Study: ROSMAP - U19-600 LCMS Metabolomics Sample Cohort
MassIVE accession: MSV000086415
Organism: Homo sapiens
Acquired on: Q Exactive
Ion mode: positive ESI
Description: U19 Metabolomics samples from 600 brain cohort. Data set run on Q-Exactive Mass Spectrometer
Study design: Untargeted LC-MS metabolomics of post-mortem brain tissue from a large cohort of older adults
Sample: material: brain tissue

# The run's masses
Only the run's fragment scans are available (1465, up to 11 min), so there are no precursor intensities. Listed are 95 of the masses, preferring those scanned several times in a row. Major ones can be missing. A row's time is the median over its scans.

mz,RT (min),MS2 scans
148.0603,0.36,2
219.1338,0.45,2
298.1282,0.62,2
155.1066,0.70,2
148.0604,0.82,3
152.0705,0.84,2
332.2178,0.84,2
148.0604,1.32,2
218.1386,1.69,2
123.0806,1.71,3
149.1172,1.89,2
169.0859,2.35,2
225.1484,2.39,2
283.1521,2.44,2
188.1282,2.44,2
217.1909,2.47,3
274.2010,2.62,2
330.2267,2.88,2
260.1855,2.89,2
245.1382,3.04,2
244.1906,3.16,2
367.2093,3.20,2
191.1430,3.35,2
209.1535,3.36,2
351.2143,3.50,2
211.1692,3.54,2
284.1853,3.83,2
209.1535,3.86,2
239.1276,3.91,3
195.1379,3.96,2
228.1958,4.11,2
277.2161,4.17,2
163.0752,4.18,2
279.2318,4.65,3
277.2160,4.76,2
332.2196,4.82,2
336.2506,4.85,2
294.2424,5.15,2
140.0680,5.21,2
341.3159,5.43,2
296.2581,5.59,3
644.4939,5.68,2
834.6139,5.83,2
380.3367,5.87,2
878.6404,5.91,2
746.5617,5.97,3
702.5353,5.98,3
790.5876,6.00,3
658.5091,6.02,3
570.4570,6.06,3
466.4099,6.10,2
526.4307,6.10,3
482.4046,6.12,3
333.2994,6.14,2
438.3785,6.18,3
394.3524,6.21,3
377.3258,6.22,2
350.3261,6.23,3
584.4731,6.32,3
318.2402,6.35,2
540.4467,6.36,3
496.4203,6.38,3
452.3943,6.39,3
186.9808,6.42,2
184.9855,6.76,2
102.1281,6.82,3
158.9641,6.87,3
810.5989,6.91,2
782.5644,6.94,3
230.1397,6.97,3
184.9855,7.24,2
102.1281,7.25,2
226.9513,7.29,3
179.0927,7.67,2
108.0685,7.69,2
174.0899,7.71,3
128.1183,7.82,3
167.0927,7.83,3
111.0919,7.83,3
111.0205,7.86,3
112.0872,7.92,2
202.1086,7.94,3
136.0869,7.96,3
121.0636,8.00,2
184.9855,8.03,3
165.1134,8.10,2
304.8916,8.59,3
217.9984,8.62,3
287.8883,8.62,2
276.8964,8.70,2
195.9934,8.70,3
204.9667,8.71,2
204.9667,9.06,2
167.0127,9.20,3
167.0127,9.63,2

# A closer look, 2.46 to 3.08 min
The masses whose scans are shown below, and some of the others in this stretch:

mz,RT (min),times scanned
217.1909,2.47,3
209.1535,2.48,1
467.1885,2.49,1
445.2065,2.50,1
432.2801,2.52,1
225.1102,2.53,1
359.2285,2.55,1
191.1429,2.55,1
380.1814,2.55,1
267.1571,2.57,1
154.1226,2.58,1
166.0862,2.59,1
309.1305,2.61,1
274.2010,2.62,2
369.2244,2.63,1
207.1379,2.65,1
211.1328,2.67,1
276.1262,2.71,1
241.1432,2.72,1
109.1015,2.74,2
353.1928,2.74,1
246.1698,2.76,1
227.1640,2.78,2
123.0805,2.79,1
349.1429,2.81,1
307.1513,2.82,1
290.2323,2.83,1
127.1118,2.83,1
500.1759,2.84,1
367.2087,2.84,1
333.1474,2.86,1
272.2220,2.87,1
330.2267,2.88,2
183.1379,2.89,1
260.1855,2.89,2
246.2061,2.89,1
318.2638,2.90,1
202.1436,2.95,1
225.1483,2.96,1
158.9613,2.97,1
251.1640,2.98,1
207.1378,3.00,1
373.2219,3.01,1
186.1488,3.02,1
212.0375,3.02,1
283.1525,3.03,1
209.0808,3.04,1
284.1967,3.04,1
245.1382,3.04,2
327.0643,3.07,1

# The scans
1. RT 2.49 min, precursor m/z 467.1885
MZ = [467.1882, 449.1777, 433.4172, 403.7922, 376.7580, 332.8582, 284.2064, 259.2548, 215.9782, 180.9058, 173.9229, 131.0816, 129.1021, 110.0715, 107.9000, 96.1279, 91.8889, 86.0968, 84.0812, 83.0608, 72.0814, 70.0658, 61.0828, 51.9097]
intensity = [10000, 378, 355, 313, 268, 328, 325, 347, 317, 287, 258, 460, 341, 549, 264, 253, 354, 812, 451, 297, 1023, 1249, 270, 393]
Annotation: Precursor loses H2O to 449.1777. Low-mass fragments fit 131.0816 C5H11N2O2+, 129.1021 C6H13N2O+, 110.0715 C5H8N3+, 86.0968 C5H12N+, 84.0812 C5H10N+, 83.0608 C4H7N2+. Often a marker: 110.0715 (histidine immonium), 86.0968 (leucine or isoleucine immonium), 84.0812 (lysine or pipecolate immonium); isomers are possible.

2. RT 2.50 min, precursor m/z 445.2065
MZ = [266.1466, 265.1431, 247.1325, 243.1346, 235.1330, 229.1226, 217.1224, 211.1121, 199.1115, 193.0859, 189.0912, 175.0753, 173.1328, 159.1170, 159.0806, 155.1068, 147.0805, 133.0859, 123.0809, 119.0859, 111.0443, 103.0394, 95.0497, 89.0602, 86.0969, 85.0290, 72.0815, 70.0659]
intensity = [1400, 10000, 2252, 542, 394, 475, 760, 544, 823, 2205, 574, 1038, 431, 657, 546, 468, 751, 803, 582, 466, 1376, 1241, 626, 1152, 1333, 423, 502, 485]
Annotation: Precursor loses C6H12O6 to 265.1431. Low-mass fragments fit 159.1170 C12H15+, 133.0859 C6H13O3+, 123.0809 C8H11O+, 111.0443 C6H7O2+, 103.0394 C4H7O3+, 95.0497 C6H7O+, 89.0602 C4H9O2+, 86.0969 C5H12N+.

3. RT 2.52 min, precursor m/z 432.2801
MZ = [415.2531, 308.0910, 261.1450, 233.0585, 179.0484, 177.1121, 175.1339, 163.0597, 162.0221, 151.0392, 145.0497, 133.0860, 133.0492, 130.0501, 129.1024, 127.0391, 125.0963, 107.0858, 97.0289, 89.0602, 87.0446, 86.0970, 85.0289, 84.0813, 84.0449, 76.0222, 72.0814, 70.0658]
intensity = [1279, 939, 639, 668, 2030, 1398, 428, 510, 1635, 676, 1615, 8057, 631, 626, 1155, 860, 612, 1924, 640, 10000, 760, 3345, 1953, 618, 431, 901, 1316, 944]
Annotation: The ion is C18H42NO10+.
Assigned peaks:
415.2531 C18H39O10+ (NH3 lost)
177.1121 C8H17O4+
175.1339 C9H19O3+
163.0597 C6H11O5+
151.0392 C8H7O3+
145.0497 C6H9O4+
133.0860 C6H13O3+
133.0492 C5H9O4+
127.0391 C6H7O3+
125.0963 C8H13O+
107.0858 C8H11+
97.0289 C5H5O2+
89.0602 C4H9O2+
87.0446 C4H7O2+
85.0289 C4H5O2+

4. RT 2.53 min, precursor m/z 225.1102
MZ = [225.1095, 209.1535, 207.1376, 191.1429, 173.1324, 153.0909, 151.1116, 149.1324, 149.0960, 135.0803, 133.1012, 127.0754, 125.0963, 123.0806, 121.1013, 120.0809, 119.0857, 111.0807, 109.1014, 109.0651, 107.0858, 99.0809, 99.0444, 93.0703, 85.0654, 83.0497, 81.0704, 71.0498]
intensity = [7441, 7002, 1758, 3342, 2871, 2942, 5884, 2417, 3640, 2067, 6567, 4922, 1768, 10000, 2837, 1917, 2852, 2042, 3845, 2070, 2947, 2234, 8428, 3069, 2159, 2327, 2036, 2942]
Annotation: Low-mass fragments fit 151.1116 C10H15O+, 149.1324 C11H17+, 149.0960 C10H13O+, 135.0803 C9H11O+, 133.1012 C10H13+, 127.0754 C7H11O2+, 125.0963 C8H13O+, 120.0809 C8H10N+, 111.0807 C7H11O+, 109.1014 C8H13+, 99.0809 C6H11O+, 99.0444 C5H7O2+, 85.0654 C5H9O+, 83.0497 C5H7O+, 81.0704 C6H9+. Often a marker: 120.0809 (phenylalanine immonium); isomers are possible.

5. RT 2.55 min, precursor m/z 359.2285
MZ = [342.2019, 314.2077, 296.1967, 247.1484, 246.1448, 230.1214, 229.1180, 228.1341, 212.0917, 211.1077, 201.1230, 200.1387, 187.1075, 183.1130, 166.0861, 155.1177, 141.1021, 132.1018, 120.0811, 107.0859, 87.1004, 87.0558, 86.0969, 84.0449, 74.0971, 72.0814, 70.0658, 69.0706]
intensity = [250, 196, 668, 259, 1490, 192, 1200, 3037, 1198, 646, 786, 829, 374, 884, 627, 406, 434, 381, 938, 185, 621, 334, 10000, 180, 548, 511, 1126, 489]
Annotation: Tentatively Leu-Asn-Ile, CCC(C)C(NC(=O)C(CC(N)=O)NC(=O)C(N)CC(C)C)C(=O)O or a related isomer (C16H30N4O5, [M+H]+).
Structure candidates for C16H30N4O5 [M+H]+, most likely first:
Leu-Asn-Ile, CCC(C)C(NC(=O)C(CC(N)=O)NC(=O)C(N)CC(C)C)C(=O)O 0.17
Ile-Asn-Ile, CCC(C)C(N)C(=O)NC(CC(N)=O)C(=O)NC(C(=O)O)C(C)CC 0.12
Ile-Asn-Leu, CCC(C)C(N)C(=O)NC(CC(N)=O)C(=O)NC(CC(C)C)C(=O)O 0.07
Leu-Asn-Leu, CC(C)CC(N)C(=O)NC(CC(N)=O)C(=O)NC(CC(C)C)C(=O)O 0.06
none of these 0.58
Assigned peaks:
296.1967 C15H26N3O3+ (CH5NO2 lost)
246.1448 C10H20N3O4+
229.1180 C10H17N2O4+
228.1341 C10H18N3O3+
212.0917 C10H14NO4+
211.1077 C10H15N2O3+
201.1230 C9H17N2O3+
200.1387 C9H18N3O2+
183.1130 C9H15N2O2+
166.0861 C9H12NO2+
155.1177 C8H15N2O+
141.1021 C7H13N2O+
120.0811 C8H10N+
86.0969 C5H12N+
74.0971 C4H12N+
72.0814 C4H10N+
70.0658 C4H8N+
69.0706 C5H9+

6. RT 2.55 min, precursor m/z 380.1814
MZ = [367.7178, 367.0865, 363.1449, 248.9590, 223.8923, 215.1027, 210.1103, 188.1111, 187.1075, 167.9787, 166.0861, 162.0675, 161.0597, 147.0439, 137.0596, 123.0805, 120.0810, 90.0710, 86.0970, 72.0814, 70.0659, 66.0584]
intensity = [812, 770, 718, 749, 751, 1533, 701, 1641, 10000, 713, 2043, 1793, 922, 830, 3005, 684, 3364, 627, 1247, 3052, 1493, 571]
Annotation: Best ion formula, uncertain: C18H26N3O6+.
Structure candidates for C18H25N3O6 [M+H]+, most likely first:
Val-Asp-Phe, CC(C)C(N)C(=O)NC(CC(=O)O)C(=O)NC(Cc1ccccc1)C(=O)O 0.13
Asp-Val-Phe, CC(C)C(NC(=O)C(N)CC(=O)O)C(=O)NC(Cc1ccccc1)C(=O)O 0.10
CC(C)CC(NC(=O)C(N)C(=O)O)C(=O)NC(Cc1ccccc1)C(=O)O (in silico) 0.03
none of these 0.74
Assigned peaks:
215.1027 C9H15N2O4+
187.1075 C8H15N2O3+
166.0861 C9H12NO2+
162.0675 C10H10O2+•
161.0597 C10H9O2+
147.0439 C9H7O2+
137.0596 C8H9O2+
123.0805 C8H11O+
120.0810 C8H10N+
86.0970 C5H12N+
72.0814 C4H10N+
70.0659 C4H8N+

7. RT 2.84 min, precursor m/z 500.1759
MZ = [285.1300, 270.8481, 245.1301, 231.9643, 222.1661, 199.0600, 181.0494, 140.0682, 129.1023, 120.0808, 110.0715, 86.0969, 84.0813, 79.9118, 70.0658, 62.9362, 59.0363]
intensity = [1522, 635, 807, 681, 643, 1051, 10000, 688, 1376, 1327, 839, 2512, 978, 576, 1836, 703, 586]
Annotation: The ion is C22H30NO12+. Likely class: Tannins.
Assigned peaks:
199.0600 C9H11O5+
181.0494 C9H9O4+

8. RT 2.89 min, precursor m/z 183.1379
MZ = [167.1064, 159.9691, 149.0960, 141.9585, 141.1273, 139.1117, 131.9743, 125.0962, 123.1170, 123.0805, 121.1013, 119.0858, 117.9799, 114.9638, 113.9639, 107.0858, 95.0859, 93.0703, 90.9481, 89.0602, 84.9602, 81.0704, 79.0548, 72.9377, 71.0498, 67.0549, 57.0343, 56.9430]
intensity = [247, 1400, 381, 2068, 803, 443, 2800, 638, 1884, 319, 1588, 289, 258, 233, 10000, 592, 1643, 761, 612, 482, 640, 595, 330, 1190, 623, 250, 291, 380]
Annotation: Likely formula C11H18O2 ([M+H]+, ion C11H19O2+). Much of the strong signal is not assigned to this ion.

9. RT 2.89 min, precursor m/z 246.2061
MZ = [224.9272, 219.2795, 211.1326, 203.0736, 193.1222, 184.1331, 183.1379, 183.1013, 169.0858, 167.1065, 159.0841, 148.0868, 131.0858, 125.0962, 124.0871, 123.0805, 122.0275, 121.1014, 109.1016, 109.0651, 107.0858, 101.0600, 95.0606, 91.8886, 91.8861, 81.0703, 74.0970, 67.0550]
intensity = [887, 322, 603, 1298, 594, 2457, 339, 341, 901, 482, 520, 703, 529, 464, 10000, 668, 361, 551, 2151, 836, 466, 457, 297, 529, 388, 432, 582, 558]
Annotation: Best ion formula, uncertain: C13H28NO3+. This scan alone may not settle the call.

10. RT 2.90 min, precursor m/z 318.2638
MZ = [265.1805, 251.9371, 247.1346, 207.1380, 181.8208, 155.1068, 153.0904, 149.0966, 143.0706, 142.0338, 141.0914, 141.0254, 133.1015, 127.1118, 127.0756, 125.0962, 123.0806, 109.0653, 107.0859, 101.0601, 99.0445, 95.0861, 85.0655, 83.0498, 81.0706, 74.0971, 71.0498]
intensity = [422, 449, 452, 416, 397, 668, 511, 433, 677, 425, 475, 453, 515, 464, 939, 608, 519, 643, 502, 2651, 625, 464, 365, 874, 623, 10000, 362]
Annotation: The ion is C17H36NO4+.
Assigned peaks:
155.1068 C9H15O2+
153.0904 C9H13O2+
149.0966 C10H13O+
143.0706 C7H11O3+
141.0914 C8H13O2+
133.1015 C10H13+
127.1118 C8H15O+
127.0756 C7H11O2+
125.0962 C8H13O+
123.0806 C8H11O+
109.0653 C7H9O+
107.0859 C8H11+
101.0601 C5H9O2+
99.0445 C5H7O2+
95.0861 C7H11+
83.0498 C5H7O+
81.0706 C6H9+
74.0971 C4H12N+

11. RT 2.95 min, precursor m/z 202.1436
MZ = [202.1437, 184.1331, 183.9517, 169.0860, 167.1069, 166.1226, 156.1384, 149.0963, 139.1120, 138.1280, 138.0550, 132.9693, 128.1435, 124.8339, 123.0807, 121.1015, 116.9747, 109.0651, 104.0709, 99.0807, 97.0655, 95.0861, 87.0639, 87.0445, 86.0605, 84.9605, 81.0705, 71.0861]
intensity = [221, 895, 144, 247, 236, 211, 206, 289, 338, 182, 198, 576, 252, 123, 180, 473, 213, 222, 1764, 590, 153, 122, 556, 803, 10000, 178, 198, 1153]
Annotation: Tentatively GABA-C6:0, CCCCCC(=O)NCCCC(=O)O or a related isomer (C10H19NO3, [M+H]+). This structure is predicted, not taken from a compound database.
Assigned peaks:
202.1437 precursor
184.1331 C10H18NO2+ (H2O lost)
121.1015 C9H13+
104.0709 C4H10NO2+ (C6H10O lost)
99.0807 C6H11O+
87.0445 C4H7O2+
86.0605 C4H8NO+
71.0861 C5H11+

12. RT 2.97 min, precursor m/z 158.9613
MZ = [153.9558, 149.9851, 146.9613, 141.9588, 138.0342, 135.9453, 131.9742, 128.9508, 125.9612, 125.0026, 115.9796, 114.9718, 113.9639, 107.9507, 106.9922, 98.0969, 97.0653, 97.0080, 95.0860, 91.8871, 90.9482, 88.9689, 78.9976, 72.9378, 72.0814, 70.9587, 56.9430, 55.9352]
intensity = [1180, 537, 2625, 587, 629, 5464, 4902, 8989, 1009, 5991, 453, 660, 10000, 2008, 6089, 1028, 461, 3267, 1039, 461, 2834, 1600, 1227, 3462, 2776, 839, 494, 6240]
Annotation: Likely inorganic or metal-containing ion.

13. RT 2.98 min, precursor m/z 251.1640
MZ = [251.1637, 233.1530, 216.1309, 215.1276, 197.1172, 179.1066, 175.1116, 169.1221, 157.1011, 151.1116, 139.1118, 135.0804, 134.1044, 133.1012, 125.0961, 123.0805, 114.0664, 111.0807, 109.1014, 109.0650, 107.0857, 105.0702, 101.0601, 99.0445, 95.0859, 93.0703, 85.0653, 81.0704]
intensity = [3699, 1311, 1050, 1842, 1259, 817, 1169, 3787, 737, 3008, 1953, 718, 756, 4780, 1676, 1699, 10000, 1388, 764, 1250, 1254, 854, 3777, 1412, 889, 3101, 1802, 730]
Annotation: The ion is C15H23O3+.
Assigned peaks:
251.1637 precursor
233.1530 C15H21O2+ (H2O lost)
197.1172 C11H17O3+ (C4H6 lost)
179.1066 C11H15O2+ (C4H8O lost)
175.1116 C12H15O+ (C3H8O2 lost)
169.1221 C10H17O2+ (C5H6O lost)
157.1011 C12H13+
151.1116 C10H15O+
139.1118 C9H15O+
135.0804 C9H11O+
133.1012 C10H13+
125.0961 C8H13O+
123.0805 C8H11O+
111.0807 C7H11O+
109.1014 C8H13+
109.0650 C7H9O+
107.0857 C8H11+
105.0702 C8H9+
101.0601 C5H9O2+
99.0445 C5H7O2+
95.0859 C7H11+
93.0703 C7H9+
85.0653 C5H9O+
81.0704 C6H9+

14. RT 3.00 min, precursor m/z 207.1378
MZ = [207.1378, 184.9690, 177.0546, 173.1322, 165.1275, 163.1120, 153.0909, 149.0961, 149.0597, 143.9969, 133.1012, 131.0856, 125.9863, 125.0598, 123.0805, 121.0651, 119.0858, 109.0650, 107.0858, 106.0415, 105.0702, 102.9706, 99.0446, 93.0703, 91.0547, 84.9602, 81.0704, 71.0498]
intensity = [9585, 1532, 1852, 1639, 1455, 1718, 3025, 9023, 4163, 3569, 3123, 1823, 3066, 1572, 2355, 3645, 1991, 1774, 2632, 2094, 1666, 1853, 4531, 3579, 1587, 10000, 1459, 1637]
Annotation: The ion is C13H19O2+.
Structure candidates for C13H18O2 [M+H]+, most likely first:
CC1=CCC2(O1)C(C)=CC(=O)CC2(C)C 0.06
3,5,5-trimethyl-4-[(E)-3-oxobut-1-enyl]cyclohex-3-en-1-one, CC(=O)C=CC1=C(C)CC(=O)CC1(C)C 0.05
none of these 0.89
Assigned peaks:
207.1378 precursor
165.1275 C11H17O+ (C2H2O lost)
163.1120 C11H15O+ (C2H4O lost)
153.0909 C9H13O2+ (C4H6 lost)
149.0961 C10H13O+ (C3H6O lost)
149.0597 C9H9O2+ (C4H10 lost)
133.1012 C10H13+ (C3H6O2 lost)
131.0856 C10H11+ (C3H8O2 lost)
125.0598 C7H9O2+ (C6H10 lost)
123.0805 C8H11O+ (C5H8O lost)
121.0651 C8H9O+ (C5H10O lost)
119.0858 C9H11+ (C4H8O2 lost)
109.0650 C7H9O+ (C6H10O lost)
107.0858 C8H11+
106.0415 C7H6O+•
105.0702 C8H9+
99.0446 C5H7O2+
93.0703 C7H9+
91.0547 C7H7+
81.0704 C6H9+
71.0498 C4H7O+

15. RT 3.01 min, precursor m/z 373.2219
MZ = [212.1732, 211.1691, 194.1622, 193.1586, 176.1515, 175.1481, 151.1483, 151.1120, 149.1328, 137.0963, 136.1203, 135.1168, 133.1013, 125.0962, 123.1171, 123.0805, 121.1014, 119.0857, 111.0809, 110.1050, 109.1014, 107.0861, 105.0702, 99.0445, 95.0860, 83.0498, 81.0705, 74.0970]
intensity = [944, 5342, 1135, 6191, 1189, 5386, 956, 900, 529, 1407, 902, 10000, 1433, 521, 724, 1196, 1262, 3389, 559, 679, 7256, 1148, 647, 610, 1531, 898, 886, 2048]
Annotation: Likely formula C19H32O7 ([M+H]+, ion C19H33O7+).
Structure candidates for C19H32O7 [M+H]+, most likely first:
CC1=CC(=O)CC(C)(C)C1CCC(C)OC1OC(CO)C(O)C(O)C1O 0.12
none of these 0.88
Assigned peaks:
211.1691 C13H23O2+
193.1586 C13H21O+
175.1481 C13H19+
151.1483 C11H19+
151.1120 C10H15O+
149.1328 C11H17+
137.0963 C9H13O+
135.1168 C10H15+
133.1013 C10H13+
125.0962 C8H13O+
123.1171 C9H15+
123.0805 C8H11O+
121.1014 C9H13+
119.0857 C9H11+
111.0809 C7H11O+
109.1014 C8H13+
107.0861 C8H11+
105.0702 C8H9+
99.0445 C5H7O2+
95.0860 C7H11+
83.0498 C5H7O+
81.0705 C6H9+

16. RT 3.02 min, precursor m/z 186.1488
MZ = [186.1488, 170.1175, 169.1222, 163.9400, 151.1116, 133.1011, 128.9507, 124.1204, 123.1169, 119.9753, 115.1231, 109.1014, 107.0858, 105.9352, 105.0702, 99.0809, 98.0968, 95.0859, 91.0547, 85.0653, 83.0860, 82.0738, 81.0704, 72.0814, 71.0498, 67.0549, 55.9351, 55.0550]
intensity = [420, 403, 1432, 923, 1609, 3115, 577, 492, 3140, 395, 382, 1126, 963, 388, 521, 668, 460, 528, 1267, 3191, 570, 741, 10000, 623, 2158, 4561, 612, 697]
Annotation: Likely formula C10H16O2 ([M+NH4]+, ion C10H20NO2+).
Assigned peaks:
186.1488 precursor
170.1175 C9H16NO2+ (CH4 lost)
169.1222 C10H17O2+ (NH3 lost)
151.1116 C10H15O+ (H2O + NH3 lost)
133.1011 C10H13+ (2 H2O + NH3 lost)
123.1169 C9H15+ (CH5NO2 lost)
109.1014 C8H13+ (C2H7NO2 lost)
107.0858 C8H11+
105.0702 C8H9+
99.0809 C6H11O+ (C4H9NO lost)
95.0859 C7H11+ (C3H9NO2 lost)
91.0547 C7H7+
85.0653 C5H9O+
83.0860 C6H11+
81.0704 C6H9+
71.0498 C4H7O+
67.0549 C5H7+
55.0550 C4H7+

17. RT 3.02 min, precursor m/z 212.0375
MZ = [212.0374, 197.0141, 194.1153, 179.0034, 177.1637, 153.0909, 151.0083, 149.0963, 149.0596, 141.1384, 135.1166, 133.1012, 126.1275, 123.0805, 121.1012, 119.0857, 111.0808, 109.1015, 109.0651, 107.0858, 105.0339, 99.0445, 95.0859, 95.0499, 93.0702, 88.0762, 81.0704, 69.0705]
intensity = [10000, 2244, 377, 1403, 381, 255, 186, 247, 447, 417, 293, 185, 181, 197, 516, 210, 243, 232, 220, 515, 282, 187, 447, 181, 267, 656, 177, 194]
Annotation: Formula candidates: C9H10NO3S+, score 0.72. If right, neutral C9H9NO3S, [M+H]+. Assuming C9H10NO3S+: fragments: 149.0596 C9H9O2+, 109.0651 C7H9O+, 105.0339 C7H5O+, 99.0445 C5H7O2+, 95.0499 C6H7O+, 93.0702 C7H9+, 81.0704 C6H9+.

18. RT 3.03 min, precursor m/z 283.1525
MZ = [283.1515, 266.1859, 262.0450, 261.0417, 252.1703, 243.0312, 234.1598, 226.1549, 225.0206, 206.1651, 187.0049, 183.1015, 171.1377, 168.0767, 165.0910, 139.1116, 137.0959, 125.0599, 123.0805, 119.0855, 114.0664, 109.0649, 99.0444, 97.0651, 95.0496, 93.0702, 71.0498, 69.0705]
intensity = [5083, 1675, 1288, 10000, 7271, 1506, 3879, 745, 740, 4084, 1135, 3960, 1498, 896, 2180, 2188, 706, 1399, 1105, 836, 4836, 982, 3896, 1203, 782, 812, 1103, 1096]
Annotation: Low-mass fragments fit 171.1377 C10H19O2+, 168.0767 C7H10N3O2+, 139.1116 C9H15O+, 137.0959 C9H13O+, 125.0599 C7H9O2+, 123.0805 C8H11O+, 119.0855 C9H11+, 114.0664 C4H8N3O+, 109.0649 C7H9O+, 99.0444 C5H7O2+, 97.0651 C6H9O+, 95.0496 C6H7O+, 93.0702 C7H9+.

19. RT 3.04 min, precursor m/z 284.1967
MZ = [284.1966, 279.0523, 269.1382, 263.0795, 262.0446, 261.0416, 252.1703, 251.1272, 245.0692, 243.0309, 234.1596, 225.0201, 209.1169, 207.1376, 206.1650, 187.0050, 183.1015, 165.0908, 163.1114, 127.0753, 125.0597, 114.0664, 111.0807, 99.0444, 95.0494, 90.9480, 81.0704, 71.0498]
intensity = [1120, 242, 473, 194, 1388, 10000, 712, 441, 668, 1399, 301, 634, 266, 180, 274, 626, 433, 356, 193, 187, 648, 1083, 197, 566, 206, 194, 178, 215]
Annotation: Best ion formula, uncertain: C14H26N3O3+. This ion alone may not settle the call. Much of the strong signal is not assigned to this ion.

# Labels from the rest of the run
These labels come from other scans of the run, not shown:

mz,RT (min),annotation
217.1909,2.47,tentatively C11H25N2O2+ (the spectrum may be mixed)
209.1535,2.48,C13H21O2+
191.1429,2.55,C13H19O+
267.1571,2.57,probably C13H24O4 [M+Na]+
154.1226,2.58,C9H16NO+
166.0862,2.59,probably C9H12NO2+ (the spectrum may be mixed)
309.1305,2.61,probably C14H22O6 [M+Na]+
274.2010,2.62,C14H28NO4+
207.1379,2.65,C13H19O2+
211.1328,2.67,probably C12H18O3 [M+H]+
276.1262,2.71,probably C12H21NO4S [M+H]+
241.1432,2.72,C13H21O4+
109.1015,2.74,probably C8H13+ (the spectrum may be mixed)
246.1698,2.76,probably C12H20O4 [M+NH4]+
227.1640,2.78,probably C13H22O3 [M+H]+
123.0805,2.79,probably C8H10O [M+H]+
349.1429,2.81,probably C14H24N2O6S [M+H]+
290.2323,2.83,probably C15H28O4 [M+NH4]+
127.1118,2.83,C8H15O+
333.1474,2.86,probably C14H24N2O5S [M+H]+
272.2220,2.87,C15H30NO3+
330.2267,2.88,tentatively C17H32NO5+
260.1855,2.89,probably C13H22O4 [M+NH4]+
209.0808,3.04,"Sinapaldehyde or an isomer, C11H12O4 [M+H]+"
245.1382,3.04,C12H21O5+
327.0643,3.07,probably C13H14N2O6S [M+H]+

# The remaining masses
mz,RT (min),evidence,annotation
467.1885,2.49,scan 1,unlabelled
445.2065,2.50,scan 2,unlabelled
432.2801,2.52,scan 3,C18H42NO10+
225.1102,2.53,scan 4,unlabelled
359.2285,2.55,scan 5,"tentatively Leu-Asn-Ile or an isomer, C16H30N4O5 [M+H]+"
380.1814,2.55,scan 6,tentatively C18H26N3O6+
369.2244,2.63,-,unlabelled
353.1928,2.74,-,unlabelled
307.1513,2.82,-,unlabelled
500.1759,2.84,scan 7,C22H30NO12+
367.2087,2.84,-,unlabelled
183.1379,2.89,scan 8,probably C11H18O2 [M+H]+ (the spectrum may be mixed)
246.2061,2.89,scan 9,tentatively C13H28NO3+
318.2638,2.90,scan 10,C17H36NO4+
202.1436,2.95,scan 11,"tentatively GABA-C6:0 or an isomer, C10H19NO3 [M+H]+"
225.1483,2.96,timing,probably [M+H-H2O]+ of the molecule that gives 260.1855 (C13H22O4)
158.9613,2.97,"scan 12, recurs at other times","probably an inorganic or metal-containing ion (perhaps background, or a peak's tail)"
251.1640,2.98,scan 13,C15H23O3+
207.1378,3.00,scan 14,C13H19O2+
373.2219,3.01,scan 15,probably C19H32O7 [M+H]+
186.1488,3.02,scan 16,probably C10H16O2 [M+NH4]+
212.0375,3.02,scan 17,unlabelled
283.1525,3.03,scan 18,unlabelled
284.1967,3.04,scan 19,tentatively C14H26N3O3+ (the spectrum may be mixed)

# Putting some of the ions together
- At 2.89 min, 2 masses probably come from one molecule, C13H22O4: 260.1855 [M+NH4]+ and 225.1483 [M+H-H2O]+.